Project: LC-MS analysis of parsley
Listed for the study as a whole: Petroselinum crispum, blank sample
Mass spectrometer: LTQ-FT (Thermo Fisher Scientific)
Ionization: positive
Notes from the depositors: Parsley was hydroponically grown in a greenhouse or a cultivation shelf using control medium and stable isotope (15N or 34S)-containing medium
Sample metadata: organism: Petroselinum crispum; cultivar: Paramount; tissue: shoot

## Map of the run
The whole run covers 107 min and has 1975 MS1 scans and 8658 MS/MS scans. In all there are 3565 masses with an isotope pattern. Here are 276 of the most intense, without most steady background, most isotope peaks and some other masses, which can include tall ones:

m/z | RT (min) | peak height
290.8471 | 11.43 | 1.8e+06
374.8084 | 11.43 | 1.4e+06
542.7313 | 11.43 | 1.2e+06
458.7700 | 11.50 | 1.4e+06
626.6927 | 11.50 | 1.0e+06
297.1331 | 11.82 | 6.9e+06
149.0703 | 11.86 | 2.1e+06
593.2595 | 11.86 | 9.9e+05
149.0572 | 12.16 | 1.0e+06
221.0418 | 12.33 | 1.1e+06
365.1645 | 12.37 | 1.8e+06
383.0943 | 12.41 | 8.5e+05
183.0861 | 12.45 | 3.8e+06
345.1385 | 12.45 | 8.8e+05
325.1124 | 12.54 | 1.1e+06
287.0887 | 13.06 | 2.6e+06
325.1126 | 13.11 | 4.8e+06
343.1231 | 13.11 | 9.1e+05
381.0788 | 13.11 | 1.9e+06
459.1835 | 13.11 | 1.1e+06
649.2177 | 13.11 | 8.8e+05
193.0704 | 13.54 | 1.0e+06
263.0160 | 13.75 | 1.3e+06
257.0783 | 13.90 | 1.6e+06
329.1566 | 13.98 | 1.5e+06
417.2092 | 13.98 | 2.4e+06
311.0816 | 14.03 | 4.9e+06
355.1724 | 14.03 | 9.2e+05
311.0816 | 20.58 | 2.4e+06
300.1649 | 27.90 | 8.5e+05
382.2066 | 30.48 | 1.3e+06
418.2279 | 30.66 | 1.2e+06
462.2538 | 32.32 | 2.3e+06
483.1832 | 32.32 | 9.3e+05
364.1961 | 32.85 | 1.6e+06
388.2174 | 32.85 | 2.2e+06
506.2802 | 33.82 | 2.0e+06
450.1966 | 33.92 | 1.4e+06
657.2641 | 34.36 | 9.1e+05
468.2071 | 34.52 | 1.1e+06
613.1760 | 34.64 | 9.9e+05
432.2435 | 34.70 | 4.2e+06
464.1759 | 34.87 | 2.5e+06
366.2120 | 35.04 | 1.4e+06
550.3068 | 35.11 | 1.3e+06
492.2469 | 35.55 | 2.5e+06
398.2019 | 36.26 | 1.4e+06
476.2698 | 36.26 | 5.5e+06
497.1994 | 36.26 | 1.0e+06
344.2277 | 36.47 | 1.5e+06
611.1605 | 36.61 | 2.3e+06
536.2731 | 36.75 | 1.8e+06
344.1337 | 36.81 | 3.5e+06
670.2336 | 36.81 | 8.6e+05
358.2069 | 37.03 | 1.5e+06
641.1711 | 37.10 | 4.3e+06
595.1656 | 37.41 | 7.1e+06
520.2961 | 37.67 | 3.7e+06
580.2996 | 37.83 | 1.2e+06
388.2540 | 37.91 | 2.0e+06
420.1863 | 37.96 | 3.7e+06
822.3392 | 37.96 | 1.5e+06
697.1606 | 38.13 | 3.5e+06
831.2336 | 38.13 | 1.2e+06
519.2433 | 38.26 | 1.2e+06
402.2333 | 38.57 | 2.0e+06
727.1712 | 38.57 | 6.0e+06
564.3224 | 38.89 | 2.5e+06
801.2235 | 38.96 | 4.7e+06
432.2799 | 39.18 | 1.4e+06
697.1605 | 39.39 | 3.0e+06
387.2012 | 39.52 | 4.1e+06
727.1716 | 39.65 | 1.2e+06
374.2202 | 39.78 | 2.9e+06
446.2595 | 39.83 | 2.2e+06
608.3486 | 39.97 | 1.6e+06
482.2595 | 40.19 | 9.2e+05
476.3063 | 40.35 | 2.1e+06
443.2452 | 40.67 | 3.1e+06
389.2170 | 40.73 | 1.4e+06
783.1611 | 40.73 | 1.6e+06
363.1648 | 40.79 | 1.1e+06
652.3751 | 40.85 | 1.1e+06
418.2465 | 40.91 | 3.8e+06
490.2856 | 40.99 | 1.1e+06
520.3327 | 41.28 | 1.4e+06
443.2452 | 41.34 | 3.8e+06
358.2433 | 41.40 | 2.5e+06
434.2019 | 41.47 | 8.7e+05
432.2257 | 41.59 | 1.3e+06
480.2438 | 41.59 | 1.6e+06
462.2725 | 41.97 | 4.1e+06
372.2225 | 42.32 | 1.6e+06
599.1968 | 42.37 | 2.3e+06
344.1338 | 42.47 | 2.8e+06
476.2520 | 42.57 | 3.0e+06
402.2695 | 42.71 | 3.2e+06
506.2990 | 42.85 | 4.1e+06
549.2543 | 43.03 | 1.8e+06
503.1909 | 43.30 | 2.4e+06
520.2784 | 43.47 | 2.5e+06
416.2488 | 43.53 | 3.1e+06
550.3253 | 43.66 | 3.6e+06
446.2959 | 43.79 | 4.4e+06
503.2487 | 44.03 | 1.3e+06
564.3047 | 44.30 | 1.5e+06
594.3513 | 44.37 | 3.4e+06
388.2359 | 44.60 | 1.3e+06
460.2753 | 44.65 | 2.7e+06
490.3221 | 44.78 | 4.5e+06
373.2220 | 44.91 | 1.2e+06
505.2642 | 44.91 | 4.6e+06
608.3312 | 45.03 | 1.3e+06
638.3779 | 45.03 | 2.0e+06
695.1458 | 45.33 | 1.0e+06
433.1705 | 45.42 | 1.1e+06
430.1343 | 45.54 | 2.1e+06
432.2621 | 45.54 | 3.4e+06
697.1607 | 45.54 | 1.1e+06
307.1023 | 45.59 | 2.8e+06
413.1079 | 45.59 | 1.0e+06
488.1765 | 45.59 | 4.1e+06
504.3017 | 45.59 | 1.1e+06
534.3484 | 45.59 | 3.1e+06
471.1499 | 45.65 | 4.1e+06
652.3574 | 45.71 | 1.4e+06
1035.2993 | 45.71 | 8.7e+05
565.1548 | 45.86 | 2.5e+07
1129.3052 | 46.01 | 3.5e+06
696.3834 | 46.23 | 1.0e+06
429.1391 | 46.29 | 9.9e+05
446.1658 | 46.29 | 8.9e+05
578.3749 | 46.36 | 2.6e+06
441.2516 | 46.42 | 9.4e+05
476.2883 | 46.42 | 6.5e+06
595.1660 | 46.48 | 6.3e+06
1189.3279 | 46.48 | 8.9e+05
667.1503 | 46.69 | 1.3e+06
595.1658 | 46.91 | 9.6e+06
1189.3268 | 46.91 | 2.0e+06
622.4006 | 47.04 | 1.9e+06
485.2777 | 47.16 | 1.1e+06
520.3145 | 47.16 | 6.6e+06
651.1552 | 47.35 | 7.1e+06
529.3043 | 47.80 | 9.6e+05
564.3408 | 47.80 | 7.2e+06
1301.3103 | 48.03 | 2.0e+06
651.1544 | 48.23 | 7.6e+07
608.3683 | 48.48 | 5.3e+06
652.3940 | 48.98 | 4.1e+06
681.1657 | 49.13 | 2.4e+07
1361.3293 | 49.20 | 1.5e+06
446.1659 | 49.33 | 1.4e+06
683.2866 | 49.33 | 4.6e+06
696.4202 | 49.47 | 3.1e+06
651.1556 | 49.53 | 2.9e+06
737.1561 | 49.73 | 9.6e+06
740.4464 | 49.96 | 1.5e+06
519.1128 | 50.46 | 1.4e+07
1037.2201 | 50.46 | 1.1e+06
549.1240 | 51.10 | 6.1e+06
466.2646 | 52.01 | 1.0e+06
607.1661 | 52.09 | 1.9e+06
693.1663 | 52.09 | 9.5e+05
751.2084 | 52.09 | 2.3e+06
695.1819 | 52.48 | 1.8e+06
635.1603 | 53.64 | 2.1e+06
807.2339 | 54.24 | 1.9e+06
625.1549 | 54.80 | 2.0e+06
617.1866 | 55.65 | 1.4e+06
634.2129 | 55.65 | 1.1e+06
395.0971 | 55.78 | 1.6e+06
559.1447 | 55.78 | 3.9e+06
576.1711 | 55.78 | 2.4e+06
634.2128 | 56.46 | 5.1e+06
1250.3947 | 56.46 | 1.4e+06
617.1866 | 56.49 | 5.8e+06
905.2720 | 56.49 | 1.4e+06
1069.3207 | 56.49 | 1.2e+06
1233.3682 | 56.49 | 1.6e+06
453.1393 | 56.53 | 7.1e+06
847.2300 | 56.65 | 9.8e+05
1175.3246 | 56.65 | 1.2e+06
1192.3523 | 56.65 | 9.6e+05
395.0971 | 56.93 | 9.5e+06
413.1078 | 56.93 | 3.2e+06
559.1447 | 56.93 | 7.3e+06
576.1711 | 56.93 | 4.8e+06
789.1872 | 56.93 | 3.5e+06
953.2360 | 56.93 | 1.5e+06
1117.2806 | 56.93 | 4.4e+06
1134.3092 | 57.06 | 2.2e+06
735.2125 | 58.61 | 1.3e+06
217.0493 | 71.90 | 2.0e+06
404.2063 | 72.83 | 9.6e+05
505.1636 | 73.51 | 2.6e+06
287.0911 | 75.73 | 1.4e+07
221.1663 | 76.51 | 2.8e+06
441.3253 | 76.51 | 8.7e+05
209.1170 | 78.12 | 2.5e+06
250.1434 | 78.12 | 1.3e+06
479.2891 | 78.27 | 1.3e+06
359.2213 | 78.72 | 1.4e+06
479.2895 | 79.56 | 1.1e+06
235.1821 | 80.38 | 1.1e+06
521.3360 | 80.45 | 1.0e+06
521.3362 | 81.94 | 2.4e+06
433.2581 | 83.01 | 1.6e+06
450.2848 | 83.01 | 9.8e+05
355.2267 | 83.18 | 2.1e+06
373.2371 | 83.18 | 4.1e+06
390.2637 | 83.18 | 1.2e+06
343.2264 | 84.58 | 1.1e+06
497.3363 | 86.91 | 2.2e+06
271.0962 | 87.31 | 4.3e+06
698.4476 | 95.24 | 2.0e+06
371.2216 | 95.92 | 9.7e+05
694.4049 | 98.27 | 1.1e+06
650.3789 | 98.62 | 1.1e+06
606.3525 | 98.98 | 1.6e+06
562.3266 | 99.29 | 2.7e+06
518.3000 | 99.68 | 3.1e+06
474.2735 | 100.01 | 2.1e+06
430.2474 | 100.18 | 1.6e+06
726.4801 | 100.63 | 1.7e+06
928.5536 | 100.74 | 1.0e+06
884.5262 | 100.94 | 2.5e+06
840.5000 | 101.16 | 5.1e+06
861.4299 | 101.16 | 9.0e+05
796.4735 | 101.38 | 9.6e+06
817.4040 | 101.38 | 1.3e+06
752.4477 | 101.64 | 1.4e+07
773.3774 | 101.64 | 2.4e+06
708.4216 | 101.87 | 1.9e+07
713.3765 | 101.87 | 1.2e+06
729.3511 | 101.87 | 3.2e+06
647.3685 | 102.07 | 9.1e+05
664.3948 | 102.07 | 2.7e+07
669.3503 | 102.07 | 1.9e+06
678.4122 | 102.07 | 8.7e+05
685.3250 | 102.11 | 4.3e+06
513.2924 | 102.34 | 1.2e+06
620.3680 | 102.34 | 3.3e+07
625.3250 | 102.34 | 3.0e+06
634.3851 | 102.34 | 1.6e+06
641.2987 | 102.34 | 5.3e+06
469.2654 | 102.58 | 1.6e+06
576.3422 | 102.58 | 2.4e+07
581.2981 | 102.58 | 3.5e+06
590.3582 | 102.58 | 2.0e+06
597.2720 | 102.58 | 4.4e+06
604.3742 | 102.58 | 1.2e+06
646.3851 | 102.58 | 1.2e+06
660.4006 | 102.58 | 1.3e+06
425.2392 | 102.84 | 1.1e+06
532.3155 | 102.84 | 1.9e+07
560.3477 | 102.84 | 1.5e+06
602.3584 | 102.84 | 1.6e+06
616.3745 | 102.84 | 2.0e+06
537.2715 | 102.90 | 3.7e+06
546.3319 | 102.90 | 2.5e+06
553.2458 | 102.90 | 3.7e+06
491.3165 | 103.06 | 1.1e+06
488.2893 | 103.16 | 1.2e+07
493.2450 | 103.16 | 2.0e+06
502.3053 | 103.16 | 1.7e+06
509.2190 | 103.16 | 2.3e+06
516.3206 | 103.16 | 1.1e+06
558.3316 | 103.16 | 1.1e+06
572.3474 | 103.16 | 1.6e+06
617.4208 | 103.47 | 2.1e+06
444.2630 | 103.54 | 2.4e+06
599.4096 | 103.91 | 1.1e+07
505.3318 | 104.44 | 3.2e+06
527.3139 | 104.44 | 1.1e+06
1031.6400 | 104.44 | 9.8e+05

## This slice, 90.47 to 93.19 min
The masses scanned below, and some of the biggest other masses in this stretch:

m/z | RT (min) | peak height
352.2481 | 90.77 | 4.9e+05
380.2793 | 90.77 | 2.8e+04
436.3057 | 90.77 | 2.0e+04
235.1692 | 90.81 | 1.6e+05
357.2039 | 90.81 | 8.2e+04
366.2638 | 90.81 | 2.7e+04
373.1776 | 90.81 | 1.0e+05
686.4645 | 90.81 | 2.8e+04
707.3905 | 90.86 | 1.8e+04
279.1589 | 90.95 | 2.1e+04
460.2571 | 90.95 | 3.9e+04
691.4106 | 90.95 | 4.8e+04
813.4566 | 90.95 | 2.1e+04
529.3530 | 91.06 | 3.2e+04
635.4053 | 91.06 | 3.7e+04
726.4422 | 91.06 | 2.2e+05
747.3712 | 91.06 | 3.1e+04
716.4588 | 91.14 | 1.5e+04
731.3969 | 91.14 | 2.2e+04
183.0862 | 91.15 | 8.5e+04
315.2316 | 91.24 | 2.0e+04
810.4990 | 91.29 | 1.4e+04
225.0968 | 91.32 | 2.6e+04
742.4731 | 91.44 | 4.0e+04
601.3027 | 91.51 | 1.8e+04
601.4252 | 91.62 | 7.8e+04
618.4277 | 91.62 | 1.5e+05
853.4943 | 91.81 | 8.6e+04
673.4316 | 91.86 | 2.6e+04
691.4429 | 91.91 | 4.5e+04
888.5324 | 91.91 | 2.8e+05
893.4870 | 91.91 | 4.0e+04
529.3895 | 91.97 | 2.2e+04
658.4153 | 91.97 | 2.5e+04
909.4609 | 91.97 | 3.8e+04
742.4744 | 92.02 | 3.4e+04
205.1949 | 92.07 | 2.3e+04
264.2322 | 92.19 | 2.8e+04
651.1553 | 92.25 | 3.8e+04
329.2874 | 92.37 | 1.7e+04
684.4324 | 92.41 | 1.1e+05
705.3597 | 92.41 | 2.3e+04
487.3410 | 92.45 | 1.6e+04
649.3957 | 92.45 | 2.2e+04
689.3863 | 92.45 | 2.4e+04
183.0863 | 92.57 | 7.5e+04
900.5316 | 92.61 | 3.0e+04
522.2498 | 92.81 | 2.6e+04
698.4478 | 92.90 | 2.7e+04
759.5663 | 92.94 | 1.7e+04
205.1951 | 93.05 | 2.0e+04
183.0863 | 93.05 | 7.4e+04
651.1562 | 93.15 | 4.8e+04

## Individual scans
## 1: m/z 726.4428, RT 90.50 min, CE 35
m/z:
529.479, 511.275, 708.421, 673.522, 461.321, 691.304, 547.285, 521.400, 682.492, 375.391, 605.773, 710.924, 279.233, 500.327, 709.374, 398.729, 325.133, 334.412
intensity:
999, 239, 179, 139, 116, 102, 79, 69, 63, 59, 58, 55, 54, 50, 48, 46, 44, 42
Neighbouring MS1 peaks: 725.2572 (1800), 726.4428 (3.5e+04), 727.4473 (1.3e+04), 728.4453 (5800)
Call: Best ion formula, uncertain: C38H64NO12+. Another ion of the same compound would help confirm this. Some main peaks are unassigned, so the spectrum may be mixed.

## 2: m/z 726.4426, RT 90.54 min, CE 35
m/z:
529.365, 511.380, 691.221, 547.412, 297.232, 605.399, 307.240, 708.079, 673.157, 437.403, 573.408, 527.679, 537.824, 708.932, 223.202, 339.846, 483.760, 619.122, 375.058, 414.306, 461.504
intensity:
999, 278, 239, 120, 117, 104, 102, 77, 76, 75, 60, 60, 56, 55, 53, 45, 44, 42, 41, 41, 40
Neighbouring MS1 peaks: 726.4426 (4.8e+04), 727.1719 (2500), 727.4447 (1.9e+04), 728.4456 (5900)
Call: Best ion formula, uncertain: C38H64NO12+. Another ion of the same compound would help confirm this.
Peak assignments:
- 511.380 C33H51O4+
- 529.365 C36H49O3+
- 547.412 C37H55O3+

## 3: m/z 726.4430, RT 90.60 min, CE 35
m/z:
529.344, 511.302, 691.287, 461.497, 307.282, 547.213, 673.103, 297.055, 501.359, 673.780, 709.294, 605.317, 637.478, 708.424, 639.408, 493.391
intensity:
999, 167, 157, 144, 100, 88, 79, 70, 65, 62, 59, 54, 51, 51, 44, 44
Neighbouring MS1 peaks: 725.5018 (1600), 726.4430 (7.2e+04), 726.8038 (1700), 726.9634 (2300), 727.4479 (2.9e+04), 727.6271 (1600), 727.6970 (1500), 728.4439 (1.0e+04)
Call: Best ion formula, uncertain: C38H64NO12+.
Peak assignments:
- 501.359 C31H49O5+
- 639.408 C35H59O10+ (C3H5NO2 lost)

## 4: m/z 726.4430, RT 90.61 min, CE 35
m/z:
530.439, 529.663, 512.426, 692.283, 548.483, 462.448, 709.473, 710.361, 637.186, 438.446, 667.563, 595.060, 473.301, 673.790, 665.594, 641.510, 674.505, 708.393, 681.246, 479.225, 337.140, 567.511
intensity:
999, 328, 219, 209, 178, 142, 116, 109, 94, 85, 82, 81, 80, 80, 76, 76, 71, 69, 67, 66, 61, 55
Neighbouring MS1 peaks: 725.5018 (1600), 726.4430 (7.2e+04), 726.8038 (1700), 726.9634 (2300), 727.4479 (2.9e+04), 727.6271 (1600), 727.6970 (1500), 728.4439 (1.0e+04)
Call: Best ion formula, uncertain: C38H64NO12+. Another ion of the same compound would help confirm this.

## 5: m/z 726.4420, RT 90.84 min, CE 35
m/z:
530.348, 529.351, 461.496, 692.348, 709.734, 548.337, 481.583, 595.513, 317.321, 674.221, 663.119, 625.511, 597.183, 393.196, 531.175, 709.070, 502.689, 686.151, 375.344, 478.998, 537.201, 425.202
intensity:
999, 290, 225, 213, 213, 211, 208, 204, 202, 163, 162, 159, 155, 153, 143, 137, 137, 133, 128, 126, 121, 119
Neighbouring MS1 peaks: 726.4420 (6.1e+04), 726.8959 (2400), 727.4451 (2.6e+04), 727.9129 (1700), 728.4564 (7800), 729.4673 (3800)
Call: Best ion formula, uncertain: C38H64NO12+.

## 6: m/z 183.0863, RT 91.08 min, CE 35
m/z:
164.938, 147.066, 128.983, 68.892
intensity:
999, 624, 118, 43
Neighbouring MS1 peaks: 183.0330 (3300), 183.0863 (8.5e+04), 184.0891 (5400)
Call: Neutral losses: 2 H2O to 147.066.

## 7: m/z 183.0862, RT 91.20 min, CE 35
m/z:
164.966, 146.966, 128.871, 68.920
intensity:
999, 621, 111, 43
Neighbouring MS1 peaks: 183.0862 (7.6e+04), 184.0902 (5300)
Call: Best ion formula, uncertain: C6H15O6+. Some main peaks are unassigned, so the spectrum may be mixed.

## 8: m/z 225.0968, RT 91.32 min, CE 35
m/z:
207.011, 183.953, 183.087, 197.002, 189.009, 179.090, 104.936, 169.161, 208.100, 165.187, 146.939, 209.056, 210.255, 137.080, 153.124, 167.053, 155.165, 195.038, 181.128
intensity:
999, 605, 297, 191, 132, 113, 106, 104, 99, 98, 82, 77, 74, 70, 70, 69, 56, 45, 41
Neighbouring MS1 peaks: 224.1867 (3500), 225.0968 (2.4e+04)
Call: Neutral losses: C2H2O to 183.087, CH2O2 to 179.090.

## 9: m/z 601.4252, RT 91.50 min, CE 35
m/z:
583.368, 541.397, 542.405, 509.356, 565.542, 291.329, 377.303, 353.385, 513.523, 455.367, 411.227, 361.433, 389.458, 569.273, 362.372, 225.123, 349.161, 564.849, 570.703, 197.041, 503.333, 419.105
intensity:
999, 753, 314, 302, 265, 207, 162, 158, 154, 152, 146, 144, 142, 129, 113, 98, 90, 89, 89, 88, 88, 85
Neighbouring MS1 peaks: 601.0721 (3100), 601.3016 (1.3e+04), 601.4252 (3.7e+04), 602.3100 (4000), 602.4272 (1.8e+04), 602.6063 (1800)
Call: Best ion formula, uncertain: C40H57O4+. This scan alone may not settle the call. Some main peaks are unassigned, so the spectrum may be mixed.

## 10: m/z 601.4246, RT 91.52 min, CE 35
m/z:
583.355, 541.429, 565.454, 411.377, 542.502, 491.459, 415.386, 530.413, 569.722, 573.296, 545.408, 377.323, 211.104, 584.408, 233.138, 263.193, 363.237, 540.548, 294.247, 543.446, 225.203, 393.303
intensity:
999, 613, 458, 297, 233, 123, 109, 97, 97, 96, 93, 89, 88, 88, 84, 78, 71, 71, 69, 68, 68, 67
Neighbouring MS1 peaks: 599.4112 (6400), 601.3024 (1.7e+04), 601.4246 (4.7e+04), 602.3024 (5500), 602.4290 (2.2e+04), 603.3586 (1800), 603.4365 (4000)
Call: Best ion formula, uncertain: C40H57O4+. This scan alone may not settle the call. Some main peaks are unassigned, so the spectrum may be mixed.

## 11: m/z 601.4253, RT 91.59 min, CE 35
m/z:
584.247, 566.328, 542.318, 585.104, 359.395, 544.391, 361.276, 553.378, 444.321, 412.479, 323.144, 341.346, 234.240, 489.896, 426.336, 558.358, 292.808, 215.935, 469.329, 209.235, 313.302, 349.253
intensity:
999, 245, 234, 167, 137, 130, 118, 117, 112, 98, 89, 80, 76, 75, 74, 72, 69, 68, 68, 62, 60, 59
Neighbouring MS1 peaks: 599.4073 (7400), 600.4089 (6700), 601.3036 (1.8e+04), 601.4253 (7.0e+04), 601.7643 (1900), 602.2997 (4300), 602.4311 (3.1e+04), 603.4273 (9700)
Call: Best ion formula, uncertain: C40H57O4+. This scan alone may not settle the call. Some main peaks are unassigned, so the spectrum may be mixed.

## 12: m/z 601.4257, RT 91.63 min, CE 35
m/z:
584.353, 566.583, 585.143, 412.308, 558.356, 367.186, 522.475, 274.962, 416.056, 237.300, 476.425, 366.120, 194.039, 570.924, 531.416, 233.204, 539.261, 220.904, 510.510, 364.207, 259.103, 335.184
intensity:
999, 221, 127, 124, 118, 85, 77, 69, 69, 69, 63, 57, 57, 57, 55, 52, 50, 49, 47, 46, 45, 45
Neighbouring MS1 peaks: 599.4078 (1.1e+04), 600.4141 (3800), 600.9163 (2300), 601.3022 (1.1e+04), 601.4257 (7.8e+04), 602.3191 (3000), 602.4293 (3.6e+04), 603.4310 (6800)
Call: Best ion formula, uncertain: C40H57O4+. This scan alone may not settle the call. Some main peaks are unassigned, so the spectrum may be mixed.

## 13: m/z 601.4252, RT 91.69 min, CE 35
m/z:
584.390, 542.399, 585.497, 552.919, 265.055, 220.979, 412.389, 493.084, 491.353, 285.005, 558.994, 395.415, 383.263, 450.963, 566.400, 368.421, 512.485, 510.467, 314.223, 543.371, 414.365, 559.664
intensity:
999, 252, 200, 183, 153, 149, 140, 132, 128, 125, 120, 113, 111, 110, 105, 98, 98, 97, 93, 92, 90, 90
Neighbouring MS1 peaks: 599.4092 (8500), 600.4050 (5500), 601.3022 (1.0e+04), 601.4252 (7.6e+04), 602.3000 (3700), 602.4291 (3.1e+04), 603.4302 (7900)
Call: Best ion formula, uncertain: C40H57O4+. This scan alone may not settle the call. Some main peaks are unassigned, so the spectrum may be mixed.

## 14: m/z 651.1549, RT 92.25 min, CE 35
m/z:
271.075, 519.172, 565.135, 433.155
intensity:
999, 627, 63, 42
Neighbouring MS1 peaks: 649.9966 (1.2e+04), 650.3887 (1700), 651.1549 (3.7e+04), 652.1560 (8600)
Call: Candidate ion formulas, none certain: C23H32N4O16P+ 0.08.

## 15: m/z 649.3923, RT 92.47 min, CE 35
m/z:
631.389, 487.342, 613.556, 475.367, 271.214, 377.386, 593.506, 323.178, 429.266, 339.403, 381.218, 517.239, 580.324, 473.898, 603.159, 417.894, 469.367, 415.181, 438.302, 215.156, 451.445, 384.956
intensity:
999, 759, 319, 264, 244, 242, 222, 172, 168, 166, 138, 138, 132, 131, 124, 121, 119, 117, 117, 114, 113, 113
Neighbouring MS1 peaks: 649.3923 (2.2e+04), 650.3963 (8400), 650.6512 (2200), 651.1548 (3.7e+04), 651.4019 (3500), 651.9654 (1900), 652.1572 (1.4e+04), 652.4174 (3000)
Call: Best ion formula, uncertain: C34H58NaO10+.

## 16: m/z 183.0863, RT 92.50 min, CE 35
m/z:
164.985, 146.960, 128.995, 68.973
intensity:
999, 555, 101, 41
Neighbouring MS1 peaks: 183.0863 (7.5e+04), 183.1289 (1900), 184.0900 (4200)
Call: Best ion formula, uncertain: C6H15O6+. This scan alone may not settle the call. Some main peaks are unassigned, so the spectrum may be mixed.

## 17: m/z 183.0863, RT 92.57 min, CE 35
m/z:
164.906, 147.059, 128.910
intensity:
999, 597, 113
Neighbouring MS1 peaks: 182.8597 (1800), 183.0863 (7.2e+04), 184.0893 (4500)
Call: Best ion formula, uncertain: C6H15O6+. Some main peaks are unassigned, so the spectrum may be mixed.

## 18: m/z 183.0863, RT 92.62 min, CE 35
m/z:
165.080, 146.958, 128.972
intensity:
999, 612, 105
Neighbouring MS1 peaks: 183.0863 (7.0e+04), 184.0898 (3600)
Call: Best ion formula, uncertain: C6H15O6+. Some main peaks are unassigned, so the spectrum may be mixed.

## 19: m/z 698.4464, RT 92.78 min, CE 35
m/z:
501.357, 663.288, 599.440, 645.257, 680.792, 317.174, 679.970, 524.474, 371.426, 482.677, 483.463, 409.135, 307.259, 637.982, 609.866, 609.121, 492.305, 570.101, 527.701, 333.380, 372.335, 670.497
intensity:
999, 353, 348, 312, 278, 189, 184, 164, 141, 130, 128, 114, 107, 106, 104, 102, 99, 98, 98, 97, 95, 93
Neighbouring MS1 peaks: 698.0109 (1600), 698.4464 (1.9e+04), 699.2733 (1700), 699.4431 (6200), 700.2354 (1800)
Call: Best ion formula, uncertain: C37H64NO11+. Some main peaks are unassigned, so the spectrum may be mixed.

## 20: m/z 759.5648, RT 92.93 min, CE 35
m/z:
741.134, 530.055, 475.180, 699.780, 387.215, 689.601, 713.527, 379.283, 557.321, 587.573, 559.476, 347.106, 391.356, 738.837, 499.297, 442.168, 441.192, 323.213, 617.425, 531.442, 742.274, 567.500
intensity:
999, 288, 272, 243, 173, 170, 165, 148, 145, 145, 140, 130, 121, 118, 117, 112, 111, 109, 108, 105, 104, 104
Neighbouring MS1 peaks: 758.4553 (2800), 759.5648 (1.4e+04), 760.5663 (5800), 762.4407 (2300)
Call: Best ion formula, uncertain: C41H80N2O8P+. Some main peaks are unassigned, so the spectrum may be mixed.

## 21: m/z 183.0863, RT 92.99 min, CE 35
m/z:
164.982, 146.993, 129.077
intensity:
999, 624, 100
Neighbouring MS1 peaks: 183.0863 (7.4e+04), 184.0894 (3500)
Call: Best ion formula, uncertain: C6H15O6+. Some main peaks are unassigned, so the spectrum may be mixed.

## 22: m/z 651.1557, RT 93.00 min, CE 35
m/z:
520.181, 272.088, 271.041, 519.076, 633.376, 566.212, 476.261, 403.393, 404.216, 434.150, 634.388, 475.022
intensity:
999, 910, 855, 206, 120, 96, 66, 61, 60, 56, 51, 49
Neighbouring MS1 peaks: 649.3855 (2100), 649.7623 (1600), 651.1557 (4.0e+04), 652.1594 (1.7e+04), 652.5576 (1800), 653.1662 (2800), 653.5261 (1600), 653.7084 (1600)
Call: Candidate ion formulas, none certain: C21H37N2O17P2+ 0.11.

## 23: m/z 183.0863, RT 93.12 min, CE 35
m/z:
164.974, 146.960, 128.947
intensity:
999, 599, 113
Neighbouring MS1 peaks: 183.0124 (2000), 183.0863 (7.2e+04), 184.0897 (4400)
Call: Best ion formula, uncertain: C6H15O6+. Some main peaks are unassigned, so the spectrum may be mixed.

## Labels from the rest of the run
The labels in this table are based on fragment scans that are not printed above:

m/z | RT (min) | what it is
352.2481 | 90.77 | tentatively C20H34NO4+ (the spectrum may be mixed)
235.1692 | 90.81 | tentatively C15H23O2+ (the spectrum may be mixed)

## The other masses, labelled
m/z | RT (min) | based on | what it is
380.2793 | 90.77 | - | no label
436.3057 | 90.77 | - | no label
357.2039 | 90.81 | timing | probably [M+Na]+ of the molecule that gives 352.2481 (tentatively C20H30O4)
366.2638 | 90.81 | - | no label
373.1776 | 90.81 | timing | probably [M+K]+ of the molecule that gives 352.2481 (tentatively C20H30O4)
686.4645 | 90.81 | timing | probably [2M+NH4]+ of the molecule that gives 352.2481 (tentatively C20H30O4)
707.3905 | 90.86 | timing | probably [2M+K]+ of the molecule that gives 352.2481 (tentatively C20H30O4)
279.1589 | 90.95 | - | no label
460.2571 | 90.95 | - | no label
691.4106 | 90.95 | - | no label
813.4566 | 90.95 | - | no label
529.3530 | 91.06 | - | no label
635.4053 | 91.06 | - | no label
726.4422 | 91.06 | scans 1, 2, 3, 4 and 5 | tentatively C38H64NO12+ (the spectrum may be mixed), which with 731.3969 and 747.3712 fits [M+NH4]+ of C38H60O12
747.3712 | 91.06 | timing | probably [M+K]+ of the molecule that gives 726.4422 (tentatively C38H60O12)
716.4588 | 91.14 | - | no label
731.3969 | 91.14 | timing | probably [M+Na]+ of the molecule that gives 726.4422 (tentatively C38H60O12)
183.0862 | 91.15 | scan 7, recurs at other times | tentatively C6H15O6+ (the spectrum may be mixed) (perhaps background, or a peak's tail)
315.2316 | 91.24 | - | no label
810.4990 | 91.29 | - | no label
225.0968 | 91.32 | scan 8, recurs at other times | no label (perhaps background, or a peak's tail)
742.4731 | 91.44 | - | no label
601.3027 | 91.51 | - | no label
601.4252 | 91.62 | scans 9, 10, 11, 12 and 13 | tentatively C40H57O4+ (the spectrum may be mixed)
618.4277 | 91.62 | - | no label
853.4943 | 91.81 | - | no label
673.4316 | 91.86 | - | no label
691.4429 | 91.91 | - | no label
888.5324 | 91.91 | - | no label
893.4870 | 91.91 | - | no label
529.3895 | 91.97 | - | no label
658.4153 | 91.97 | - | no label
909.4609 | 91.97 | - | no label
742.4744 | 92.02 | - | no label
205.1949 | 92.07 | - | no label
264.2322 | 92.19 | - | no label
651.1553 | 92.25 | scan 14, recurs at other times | no label (perhaps background, or a peak's tail)
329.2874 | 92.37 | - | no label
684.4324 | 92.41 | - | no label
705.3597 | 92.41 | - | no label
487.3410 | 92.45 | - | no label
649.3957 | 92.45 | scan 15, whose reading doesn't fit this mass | no label
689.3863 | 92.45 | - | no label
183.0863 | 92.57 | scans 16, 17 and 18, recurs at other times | tentatively C6H15O6+ (the spectrum may be mixed) (perhaps background, or a peak's tail)
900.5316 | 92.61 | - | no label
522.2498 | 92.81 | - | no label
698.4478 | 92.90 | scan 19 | tentatively C37H64NO11+ (the spectrum may be mixed)
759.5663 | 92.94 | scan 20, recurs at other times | tentatively C41H80N2O8P+ (the spectrum may be mixed) (perhaps background, or a peak's tail)
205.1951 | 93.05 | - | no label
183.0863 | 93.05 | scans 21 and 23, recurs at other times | tentatively C6H15O6+ (the spectrum may be mixed) (perhaps background, or a peak's tail)
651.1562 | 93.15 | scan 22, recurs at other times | no label (perhaps background, or a peak's tail)

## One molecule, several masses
- At 90.77 min, 5 masses probably come from one molecule, C20H30O4: 352.2481 [M+NH4]+, 357.2039 [M+Na]+, 373.1776 [M+K]+, 686.4645 [2M+NH4]+ and 707.3905 [2M+K]+.
- At 91.06 min, 3 masses probably come from one molecule, C38H60O12: 726.4422 [M+NH4]+, 731.3969 [M+Na]+ and 747.3712 [M+K]+.